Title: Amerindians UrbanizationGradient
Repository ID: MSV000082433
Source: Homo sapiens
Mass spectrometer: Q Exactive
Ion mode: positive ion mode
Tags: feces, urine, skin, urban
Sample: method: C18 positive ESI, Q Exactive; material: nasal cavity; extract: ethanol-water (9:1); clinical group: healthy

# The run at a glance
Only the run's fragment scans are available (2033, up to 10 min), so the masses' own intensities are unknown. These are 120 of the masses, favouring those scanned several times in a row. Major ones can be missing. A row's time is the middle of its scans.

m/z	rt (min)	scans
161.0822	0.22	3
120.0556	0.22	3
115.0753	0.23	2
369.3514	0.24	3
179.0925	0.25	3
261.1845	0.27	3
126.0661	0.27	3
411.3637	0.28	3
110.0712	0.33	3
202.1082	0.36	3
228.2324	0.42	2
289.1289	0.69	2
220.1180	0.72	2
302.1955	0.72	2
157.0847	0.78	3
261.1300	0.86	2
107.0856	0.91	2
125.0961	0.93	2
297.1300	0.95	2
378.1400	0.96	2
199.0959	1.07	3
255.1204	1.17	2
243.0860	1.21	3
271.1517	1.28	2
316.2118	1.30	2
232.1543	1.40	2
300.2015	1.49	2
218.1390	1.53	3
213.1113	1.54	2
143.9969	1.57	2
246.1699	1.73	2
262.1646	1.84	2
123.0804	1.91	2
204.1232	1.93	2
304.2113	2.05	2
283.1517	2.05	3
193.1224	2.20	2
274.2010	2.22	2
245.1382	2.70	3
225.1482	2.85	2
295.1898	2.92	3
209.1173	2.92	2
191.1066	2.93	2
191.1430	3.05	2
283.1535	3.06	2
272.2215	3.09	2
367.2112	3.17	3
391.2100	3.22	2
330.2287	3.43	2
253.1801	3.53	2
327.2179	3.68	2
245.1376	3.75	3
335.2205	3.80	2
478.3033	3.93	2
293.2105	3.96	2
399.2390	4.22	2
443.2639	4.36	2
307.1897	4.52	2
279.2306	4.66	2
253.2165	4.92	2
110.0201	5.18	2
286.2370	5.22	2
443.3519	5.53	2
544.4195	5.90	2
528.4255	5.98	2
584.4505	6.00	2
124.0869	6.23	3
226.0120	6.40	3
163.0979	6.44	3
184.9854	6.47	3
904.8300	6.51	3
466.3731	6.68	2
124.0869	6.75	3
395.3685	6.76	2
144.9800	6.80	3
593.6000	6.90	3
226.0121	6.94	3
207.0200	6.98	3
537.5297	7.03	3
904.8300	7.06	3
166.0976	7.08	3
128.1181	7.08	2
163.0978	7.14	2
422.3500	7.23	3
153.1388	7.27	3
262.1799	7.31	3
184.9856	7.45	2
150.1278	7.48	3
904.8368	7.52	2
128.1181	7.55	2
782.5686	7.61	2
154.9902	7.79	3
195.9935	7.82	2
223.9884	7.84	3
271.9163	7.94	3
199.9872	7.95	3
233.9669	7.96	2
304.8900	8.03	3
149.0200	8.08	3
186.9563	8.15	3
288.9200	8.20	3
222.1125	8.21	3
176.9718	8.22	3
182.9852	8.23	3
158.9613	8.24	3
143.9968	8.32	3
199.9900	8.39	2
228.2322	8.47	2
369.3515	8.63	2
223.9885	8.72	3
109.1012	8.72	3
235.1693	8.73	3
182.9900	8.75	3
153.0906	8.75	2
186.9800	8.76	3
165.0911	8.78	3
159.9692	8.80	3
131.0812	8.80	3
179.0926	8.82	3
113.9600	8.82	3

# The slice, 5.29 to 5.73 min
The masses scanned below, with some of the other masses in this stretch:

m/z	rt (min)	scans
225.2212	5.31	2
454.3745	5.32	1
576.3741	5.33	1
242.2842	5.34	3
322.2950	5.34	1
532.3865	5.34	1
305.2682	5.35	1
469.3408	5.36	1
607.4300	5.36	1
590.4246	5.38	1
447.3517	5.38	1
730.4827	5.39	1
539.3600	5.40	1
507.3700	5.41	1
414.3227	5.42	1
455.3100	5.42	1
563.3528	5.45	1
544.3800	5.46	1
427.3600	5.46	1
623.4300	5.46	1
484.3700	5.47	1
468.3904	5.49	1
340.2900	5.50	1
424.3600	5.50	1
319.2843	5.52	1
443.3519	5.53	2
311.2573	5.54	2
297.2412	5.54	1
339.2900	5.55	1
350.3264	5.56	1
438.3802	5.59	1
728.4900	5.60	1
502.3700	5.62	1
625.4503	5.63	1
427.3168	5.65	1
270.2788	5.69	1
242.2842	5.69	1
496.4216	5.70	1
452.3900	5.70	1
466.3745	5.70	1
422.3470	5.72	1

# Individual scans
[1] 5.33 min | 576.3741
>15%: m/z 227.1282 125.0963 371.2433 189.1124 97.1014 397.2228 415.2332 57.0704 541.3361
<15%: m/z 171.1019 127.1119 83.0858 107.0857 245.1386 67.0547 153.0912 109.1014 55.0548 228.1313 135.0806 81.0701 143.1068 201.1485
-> Tentative composition C29H54NO10+.
Peaks:
541.3361: C29H49O9+ (loss of H2O + NH3)
415.2332: C21H35O8+
371.2433: C20H35O6+
245.1386: C12H21O5+
227.1282: C12H19O4+
201.1485: C11H21O3+
189.1124: C9H17O4+
171.1019: C9H15O3+
153.0912: C9H13O2+
143.1068: C8H15O2+
135.0806: C9H11O+
127.1119: C8H15O+
109.1014: C8H13+
107.0857: C8H11+
97.1014: C7H13+
83.0858: C6H11+
81.0701: C6H9+
67.0547: C5H7+
57.0704: C4H9+
55.0548: C4H7+

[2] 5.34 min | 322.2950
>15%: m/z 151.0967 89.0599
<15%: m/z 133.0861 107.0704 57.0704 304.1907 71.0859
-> [M+NH4]+ of C17H36O4; probably 2-[2-(2-undecoxyethoxy)ethoxy]ethanol, CCCCCCCCCCCOCCOCCOCCO or a near isomer. Confidence 0.71.
Peaks:
151.0967: C6H15O4+
107.0704: C4H11O3+
71.0859: C5H11+
57.0704: C4H9+

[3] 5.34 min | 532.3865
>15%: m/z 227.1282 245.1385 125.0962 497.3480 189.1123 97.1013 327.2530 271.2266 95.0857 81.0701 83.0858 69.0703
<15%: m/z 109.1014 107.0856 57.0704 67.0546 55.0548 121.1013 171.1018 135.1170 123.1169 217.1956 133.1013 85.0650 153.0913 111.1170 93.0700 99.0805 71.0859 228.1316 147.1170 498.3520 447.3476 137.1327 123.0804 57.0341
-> Tentative composition C28H54NO8+.
Peaks:
497.3480: C28H49O7+ (loss of H2O + NH3)
327.2530: C19H35O4+
271.2266: C16H31O3+
245.1385: C12H21O5+
227.1282: C12H19O4+
217.1956: C16H25+
189.1123: C9H17O4+
171.1018: C9H15O3+
153.0913: C9H13O2+
147.1170: C11H15+
137.1327: C10H17+
135.1170: C10H15+
123.1169: C9H15+
111.1170: C8H15+
109.1014: C8H13+
107.0856: C8H11+
99.0805: C6H11O+
97.1013: C7H13+
95.0857: C7H11+
93.0700: C7H9+
85.0650: C5H9O+
83.0858: C6H11+
81.0701: C6H9+
71.0859: C5H11+
69.0703: C5H9+
67.0546: C5H7+
57.0704: C4H9+
57.0341: C3H5O+
55.0548: C4H7+

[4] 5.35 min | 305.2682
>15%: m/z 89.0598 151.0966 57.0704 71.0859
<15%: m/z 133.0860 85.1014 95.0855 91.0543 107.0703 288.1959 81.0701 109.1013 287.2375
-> Appears at about the same time as scan 2, and together they fit one molecule, C17H36O4, as [M+NH4]+ there and [M+H]+ here. [M+H]+ of C17H36O4; a weak lead is 2-[2-(2-undecoxyethoxy)ethoxy]ethanol, CCCCCCCCCCCOCCOCCOCCO or something close to it. Confidence 0.62.
Peaks:
151.0966: C6H15O4+
109.1013: C8H13+
107.0703: C4H11O3+
95.0855: C7H11+
91.0543: C7H7+
85.1014: C6H13+
81.0701: C6H9+
71.0859: C5H11+
57.0704: C4H9+

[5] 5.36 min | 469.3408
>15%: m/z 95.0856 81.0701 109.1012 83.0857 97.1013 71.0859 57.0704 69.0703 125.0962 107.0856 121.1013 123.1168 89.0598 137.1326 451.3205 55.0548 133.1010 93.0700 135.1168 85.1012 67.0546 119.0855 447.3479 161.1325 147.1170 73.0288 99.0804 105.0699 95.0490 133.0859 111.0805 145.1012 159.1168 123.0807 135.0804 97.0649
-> Fragments with one fitting formula: 161.1325 C12H17+, 159.1168 C12H15+, 147.1170 C11H15+, 145.1012 C11H13+, 137.1326 C10H17+, 135.1168 C10H15+, 123.1168 C9H15+, 119.0855 C9H11+, 111.0805 C7H11O+, 109.1012 C8H13+, 107.0856 C8H11+, 105.0699 C8H9+, 97.1013 C7H13+, 97.0649 C6H9O+, 95.0856 C7H11+, 93.0700 C7H9+, 89.0598 C4H9O2+, 85.1012 C6H13+, 83.0857 C6H11+, 81.0701 C6H9+, 73.0288 C3H5O2+, 71.0859 C5H11+, 69.0703 C5H9+, 67.0546 C5H7+, 57.0704 C4H9+, 55.0548 C4H7+. Commonly read as 89.0598 (polyethylene glycol unit), though other structures fit. Formula: undetermined. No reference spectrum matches.

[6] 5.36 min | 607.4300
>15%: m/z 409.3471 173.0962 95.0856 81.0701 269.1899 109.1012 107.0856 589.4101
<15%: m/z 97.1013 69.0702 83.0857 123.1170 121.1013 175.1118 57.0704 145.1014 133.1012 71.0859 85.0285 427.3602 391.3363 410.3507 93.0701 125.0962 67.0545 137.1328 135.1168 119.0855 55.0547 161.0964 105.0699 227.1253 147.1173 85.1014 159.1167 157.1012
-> Fragments with one fitting formula: 159.1167 C12H15+, 157.1012 C12H13+, 147.1173 C11H15+, 145.1014 C11H13+, 137.1328 C10H17+, 135.1168 C10H15+, 123.1170 C9H15+, 119.0855 C9H11+, 109.1012 C8H13+, 107.0856 C8H11+, 105.0699 C8H9+, 97.1013 C7H13+, 95.0856 C7H11+, 93.0701 C7H9+, 85.1014 C6H13+, 85.0285 C4H5O2+, 83.0857 C6H11+, 81.0701 C6H9+, 71.0859 C5H11+, 69.0702 C5H9+, 67.0545 C5H7+, 57.0704 C4H9+, 55.0547 C4H7+. Candidate ion formulas, none certain: C34H59N2O7+, score 0.20. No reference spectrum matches.

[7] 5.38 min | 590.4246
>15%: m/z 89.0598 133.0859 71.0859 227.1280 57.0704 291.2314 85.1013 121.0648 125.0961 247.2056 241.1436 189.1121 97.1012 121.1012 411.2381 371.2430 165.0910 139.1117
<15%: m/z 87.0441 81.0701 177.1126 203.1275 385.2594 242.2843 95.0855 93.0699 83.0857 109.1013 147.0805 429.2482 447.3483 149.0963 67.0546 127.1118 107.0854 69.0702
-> Likely formula C31H56O9 ([M+NH4]+, ion C31H60NO9+). Confidence 0.83.
Peaks:
447.3483: C28H47O4+
385.2594: C21H37O6+
371.2430: C20H35O6+
291.2314: C19H31O2+
247.2056: C17H27O+
242.2843: C16H36N+
241.1436: C13H21O4+
227.1280: C12H19O4+
203.1275: C10H19O4+
189.1121: C9H17O4+
165.0910: C10H13O2+
149.0963: C10H13O+
147.0805: C10H11O+
139.1117: C9H15O+
127.1118: C8H15O+
121.0648: C8H9O+
109.1013: C8H13+
107.0854: C8H11+
97.1012: C7H13+
95.0855: C7H11+
93.0699: C7H9+
87.0441: C4H7O2+
85.1013: C6H13+
83.0857: C6H11+
81.0701: C6H9+
71.0859: C5H11+
69.0702: C5H9+
67.0546: C5H7+
57.0704: C4H9+
Ranked candidates for C31H56O9 [M+NH4]+:
0.48 CCCCCCCCCc1ccc(OCCOCCOCCOCCOCCOCCOCCOCCO)cc1
0.52 none of these

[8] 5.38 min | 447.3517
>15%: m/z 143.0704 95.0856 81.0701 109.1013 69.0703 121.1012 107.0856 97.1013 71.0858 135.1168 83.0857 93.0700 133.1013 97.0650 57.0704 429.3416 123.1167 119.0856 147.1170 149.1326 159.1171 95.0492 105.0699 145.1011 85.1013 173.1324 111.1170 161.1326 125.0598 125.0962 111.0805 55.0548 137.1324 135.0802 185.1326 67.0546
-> Precursor loses H2O to 429.3416. Fragments with one fitting formula: 173.1324 C13H17+, 161.1326 C12H17+, 159.1171 C12H15+, 149.1326 C11H17+, 147.1170 C11H15+, 145.1011 C11H13+, 143.0704 C7H11O3+, 137.1324 C10H17+, 135.1168 C10H15+, 125.0598 C7H9O2+, 123.1167 C9H15+, 119.0856 C9H11+, 111.1170 C8H15+, 111.0805 C7H11O+, 109.1013 C8H13+, 107.0856 C8H11+, 105.0699 C8H9+, 97.1013 C7H13+, 97.0650 C6H9O+, 95.0856 C7H11+, 95.0492 C6H7O+, 93.0700 C7H9+, 85.1013 C6H13+, 83.0857 C6H11+, 81.0701 C6H9+, 71.0858 C5H11+, 69.0703 C5H9+, 67.0546 C5H7+, 57.0704 C4H9+, 55.0548 C4H7+. Candidate ion formulas, none certain: C25H51O4S+, score 0.23. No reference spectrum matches.

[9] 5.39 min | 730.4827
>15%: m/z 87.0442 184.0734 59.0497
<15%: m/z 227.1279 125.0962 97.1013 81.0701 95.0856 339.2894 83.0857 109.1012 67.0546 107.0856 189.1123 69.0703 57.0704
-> Fragments with one fitting formula: 109.1012 C8H13+, 107.0856 C8H11+, 97.1013 C7H13+, 95.0856 C7H11+, 87.0442 C4H7O2+, 83.0857 C6H11+, 81.0701 C6H9+, 67.0546 C5H7+, 59.0497 C3H7O+. Candidate ion formulas, none certain: C49H64NO4+, score 0.25. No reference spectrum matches.

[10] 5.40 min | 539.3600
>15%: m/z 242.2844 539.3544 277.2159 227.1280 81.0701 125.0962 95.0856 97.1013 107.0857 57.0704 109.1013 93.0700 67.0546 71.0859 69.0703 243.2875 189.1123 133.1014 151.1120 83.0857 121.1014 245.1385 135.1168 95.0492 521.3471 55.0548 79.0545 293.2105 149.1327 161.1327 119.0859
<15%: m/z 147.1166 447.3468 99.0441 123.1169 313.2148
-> Fragments with one fitting formula: 161.1327 C12H17+, 151.1120 C10H15O+, 149.1327 C11H17+, 147.1166 C11H15+, 135.1168 C10H15+, 123.1169 C9H15+, 119.0859 C9H11+, 109.1013 C8H13+, 107.0857 C8H11+, 99.0441 C5H7O2+, 97.1013 C7H13+, 95.0856 C7H11+, 95.0492 C6H7O+, 93.0700 C7H9+, 83.0857 C6H11+, 81.0701 C6H9+, 79.0545 C6H7+, 71.0859 C5H11+, 69.0703 C5H9+, 67.0546 C5H7+, 57.0704 C4H9+, 55.0548 C4H7+. Candidate ion formulas, none certain: C29H52N2O5P+, score 0.10. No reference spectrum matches.

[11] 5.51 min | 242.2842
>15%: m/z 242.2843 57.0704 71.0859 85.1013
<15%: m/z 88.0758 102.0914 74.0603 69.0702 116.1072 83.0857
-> Ion formula C16H36N+; adduct and structure open. Confidence 1.00.
Peaks:
242.2843: precursor
85.1013: C6H13+
83.0857: C6H11+
71.0859: C5H11+
69.0702: C5H9+
57.0704: C4H9+

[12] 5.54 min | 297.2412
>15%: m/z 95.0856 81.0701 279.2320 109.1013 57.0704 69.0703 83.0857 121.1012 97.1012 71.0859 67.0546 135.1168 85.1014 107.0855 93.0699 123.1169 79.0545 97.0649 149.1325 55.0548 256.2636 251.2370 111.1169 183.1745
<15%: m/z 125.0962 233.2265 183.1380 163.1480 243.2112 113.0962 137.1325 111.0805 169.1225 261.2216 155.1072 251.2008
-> Ion formula C18H33O3+; adduct and structure open. Confidence 1.00.
Peaks:
279.2320: C18H31O2+ (loss of H2O)
261.2216: C18H29O+ (loss of 2 H2O)
251.2370: C17H31O+ (loss of CH2O2)
251.2008: C16H27O2+ (loss of C2H6O)
243.2112: C18H27+ (loss of 3 H2O)
233.2265: C17H29+ (loss of CH2O2 + H2O)
183.1745: C12H23O+
183.1380: C11H19O2+
169.1225: C10H17O2+
163.1480: C12H19+
155.1072: C9H15O2+
149.1325: C11H17+
137.1325: C10H17+
135.1168: C10H15+
123.1169: C9H15+
113.0962: C7H13O+
111.1169: C8H15+
111.0805: C7H11O+
109.1013: C8H13+
107.0855: C8H11+
97.1012: C7H13+
97.0649: C6H9O+
95.0856: C7H11+
93.0699: C7H9+
85.1014: C6H13+
83.0857: C6H11+
81.0701: C6H9+
79.0545: C6H7+
71.0859: C5H11+
69.0703: C5H9+
67.0546: C5H7+
57.0704: C4H9+
55.0548: C4H7+

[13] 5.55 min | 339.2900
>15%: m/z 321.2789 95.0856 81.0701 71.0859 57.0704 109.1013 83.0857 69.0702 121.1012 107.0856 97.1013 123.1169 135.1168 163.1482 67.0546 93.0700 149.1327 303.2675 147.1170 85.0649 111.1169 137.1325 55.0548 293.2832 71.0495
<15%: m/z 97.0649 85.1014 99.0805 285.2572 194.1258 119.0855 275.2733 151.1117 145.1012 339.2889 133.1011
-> Ion formula C21H39O3+; adduct and structure open. Confidence 1.00. Likely class: Fatty Acyls.
Peaks:
339.2889: precursor
321.2789: C21H37O2+ (loss of H2O)
303.2675: C21H35O+ (loss of 2 H2O)
293.2832: C20H37O+ (loss of CH2O2)
285.2572: C21H33+ (loss of 3 H2O)
275.2733: C20H35+ (loss of CH2O2 + H2O)
163.1482: C12H19+
151.1117: C10H15O+
149.1327: C11H17+
147.1170: C11H15+
145.1012: C11H13+
137.1325: C10H17+
135.1168: C10H15+
123.1169: C9H15+
119.0855: C9H11+
111.1169: C8H15+
109.1013: C8H13+
107.0856: C8H11+
99.0805: C6H11O+
97.1013: C7H13+
97.0649: C6H9O+
95.0856: C7H11+
93.0700: C7H9+
85.1014: C6H13+
85.0649: C5H9O+
83.0857: C6H11+
81.0701: C6H9+
71.0859: C5H11+
71.0495: C4H7O+
69.0702: C5H9+
67.0546: C5H7+
57.0704: C4H9+
55.0548: C4H7+

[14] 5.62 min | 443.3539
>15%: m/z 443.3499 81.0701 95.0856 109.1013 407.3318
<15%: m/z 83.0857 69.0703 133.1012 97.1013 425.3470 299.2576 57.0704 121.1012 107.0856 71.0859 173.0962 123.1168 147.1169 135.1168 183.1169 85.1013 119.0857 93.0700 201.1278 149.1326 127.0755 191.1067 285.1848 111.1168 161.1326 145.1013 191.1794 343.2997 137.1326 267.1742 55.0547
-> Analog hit: Ergosterol peroxide | CC(C)C(C)C=CC(C)C1CCC2C1(C)CCC1C23C=CC2(CC(O)CCC12C)OO3 | [M+H]+ | delta +14.0157 | +CH2. 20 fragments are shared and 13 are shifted. Likely C29H46O3, observed as [M+H]+. The link is tentative.
Peaks:
443.3499: precursor
407.3318: C29H43O+ (loss of 2 H2O)
201.1278: C14H17O+
191.1794: C14H23+
191.1067: C12H15O2+
173.0962: C12H13O+
161.1326: C12H17+
149.1326: C11H17+
147.1169: C11H15+
145.1013: C11H13+
137.1326: C10H17+
135.1168: C10H15+
123.1168: C9H15+
119.0857: C9H11+
111.1168: C8H15+
109.1013: C8H13+
107.0856: C8H11+
97.1013: C7H13+
95.0856: C7H11+
93.0700: C7H9+
83.0857: C6H11+
81.0701: C6H9+
71.0859: C5H11+
69.0703: C5H9+
57.0704: C4H9+
55.0547: C4H7+

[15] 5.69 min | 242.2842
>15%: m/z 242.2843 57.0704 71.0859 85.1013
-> Ion formula C16H36N+; adduct and structure open. Confidence 1.00.
Peaks:
242.2843: precursor
85.1013: C6H13+
71.0859: C5H11+
57.0704: C4H9+

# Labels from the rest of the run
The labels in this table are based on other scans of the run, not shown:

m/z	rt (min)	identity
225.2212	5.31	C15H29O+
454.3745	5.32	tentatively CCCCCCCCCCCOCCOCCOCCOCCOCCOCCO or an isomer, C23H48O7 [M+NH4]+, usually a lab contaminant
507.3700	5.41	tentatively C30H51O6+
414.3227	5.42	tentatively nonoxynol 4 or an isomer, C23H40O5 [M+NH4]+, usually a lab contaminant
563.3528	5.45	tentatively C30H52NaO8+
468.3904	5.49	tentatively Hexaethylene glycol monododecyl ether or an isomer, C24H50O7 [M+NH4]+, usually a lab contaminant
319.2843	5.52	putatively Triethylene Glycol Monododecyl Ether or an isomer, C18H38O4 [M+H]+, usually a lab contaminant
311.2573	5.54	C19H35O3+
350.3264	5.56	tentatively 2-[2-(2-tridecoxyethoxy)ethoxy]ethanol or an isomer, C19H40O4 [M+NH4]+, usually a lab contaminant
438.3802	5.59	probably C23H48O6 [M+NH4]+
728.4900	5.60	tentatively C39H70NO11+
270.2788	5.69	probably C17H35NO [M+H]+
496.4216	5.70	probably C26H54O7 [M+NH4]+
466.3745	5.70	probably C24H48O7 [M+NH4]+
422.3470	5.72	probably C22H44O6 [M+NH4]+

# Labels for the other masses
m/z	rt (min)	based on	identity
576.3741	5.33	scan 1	tentatively C29H54NO10+
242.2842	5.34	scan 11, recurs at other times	C16H36N+ (perhaps background, or a peak's tail)
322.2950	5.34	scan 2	likely 2-[2-(2-undecoxyethoxy)ethoxy]ethanol or an isomer, C17H36O4 [M+NH4]+, usually a lab contaminant
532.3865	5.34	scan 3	tentatively C28H54NO8+
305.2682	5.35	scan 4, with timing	probably [M+H]+ of the molecule that gives 322.2950 (likely 2-[2-(2-undecoxyethoxy)ethoxy]ethanol or an isomer), usually a lab contaminant
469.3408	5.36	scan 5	unlabelled
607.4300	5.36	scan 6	unlabelled
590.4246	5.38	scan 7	probably C31H56O9 [M+NH4]+
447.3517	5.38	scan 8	unlabelled
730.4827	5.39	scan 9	unlabelled
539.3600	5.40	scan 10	unlabelled
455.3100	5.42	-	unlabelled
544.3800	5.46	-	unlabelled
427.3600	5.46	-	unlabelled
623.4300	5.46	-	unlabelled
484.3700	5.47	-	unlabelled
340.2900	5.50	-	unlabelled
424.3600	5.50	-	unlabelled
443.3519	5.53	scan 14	probably C29H46O3 [M+H]+
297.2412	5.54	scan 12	C18H33O3+
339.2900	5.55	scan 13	C21H39O3+
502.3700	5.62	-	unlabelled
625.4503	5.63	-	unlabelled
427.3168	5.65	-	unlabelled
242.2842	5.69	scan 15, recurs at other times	C16H36N+ (perhaps background, or a peak's tail)
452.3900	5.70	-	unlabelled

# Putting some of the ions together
- At 5.34 min, 2 masses probably come from one molecule, likely 2-[2-(2-undecoxyethoxy)ethoxy]ethanol or an isomer (C17H36O4), usually a lab contaminant: 322.2950 [M+NH4]+ and 305.2682 [M+H]+.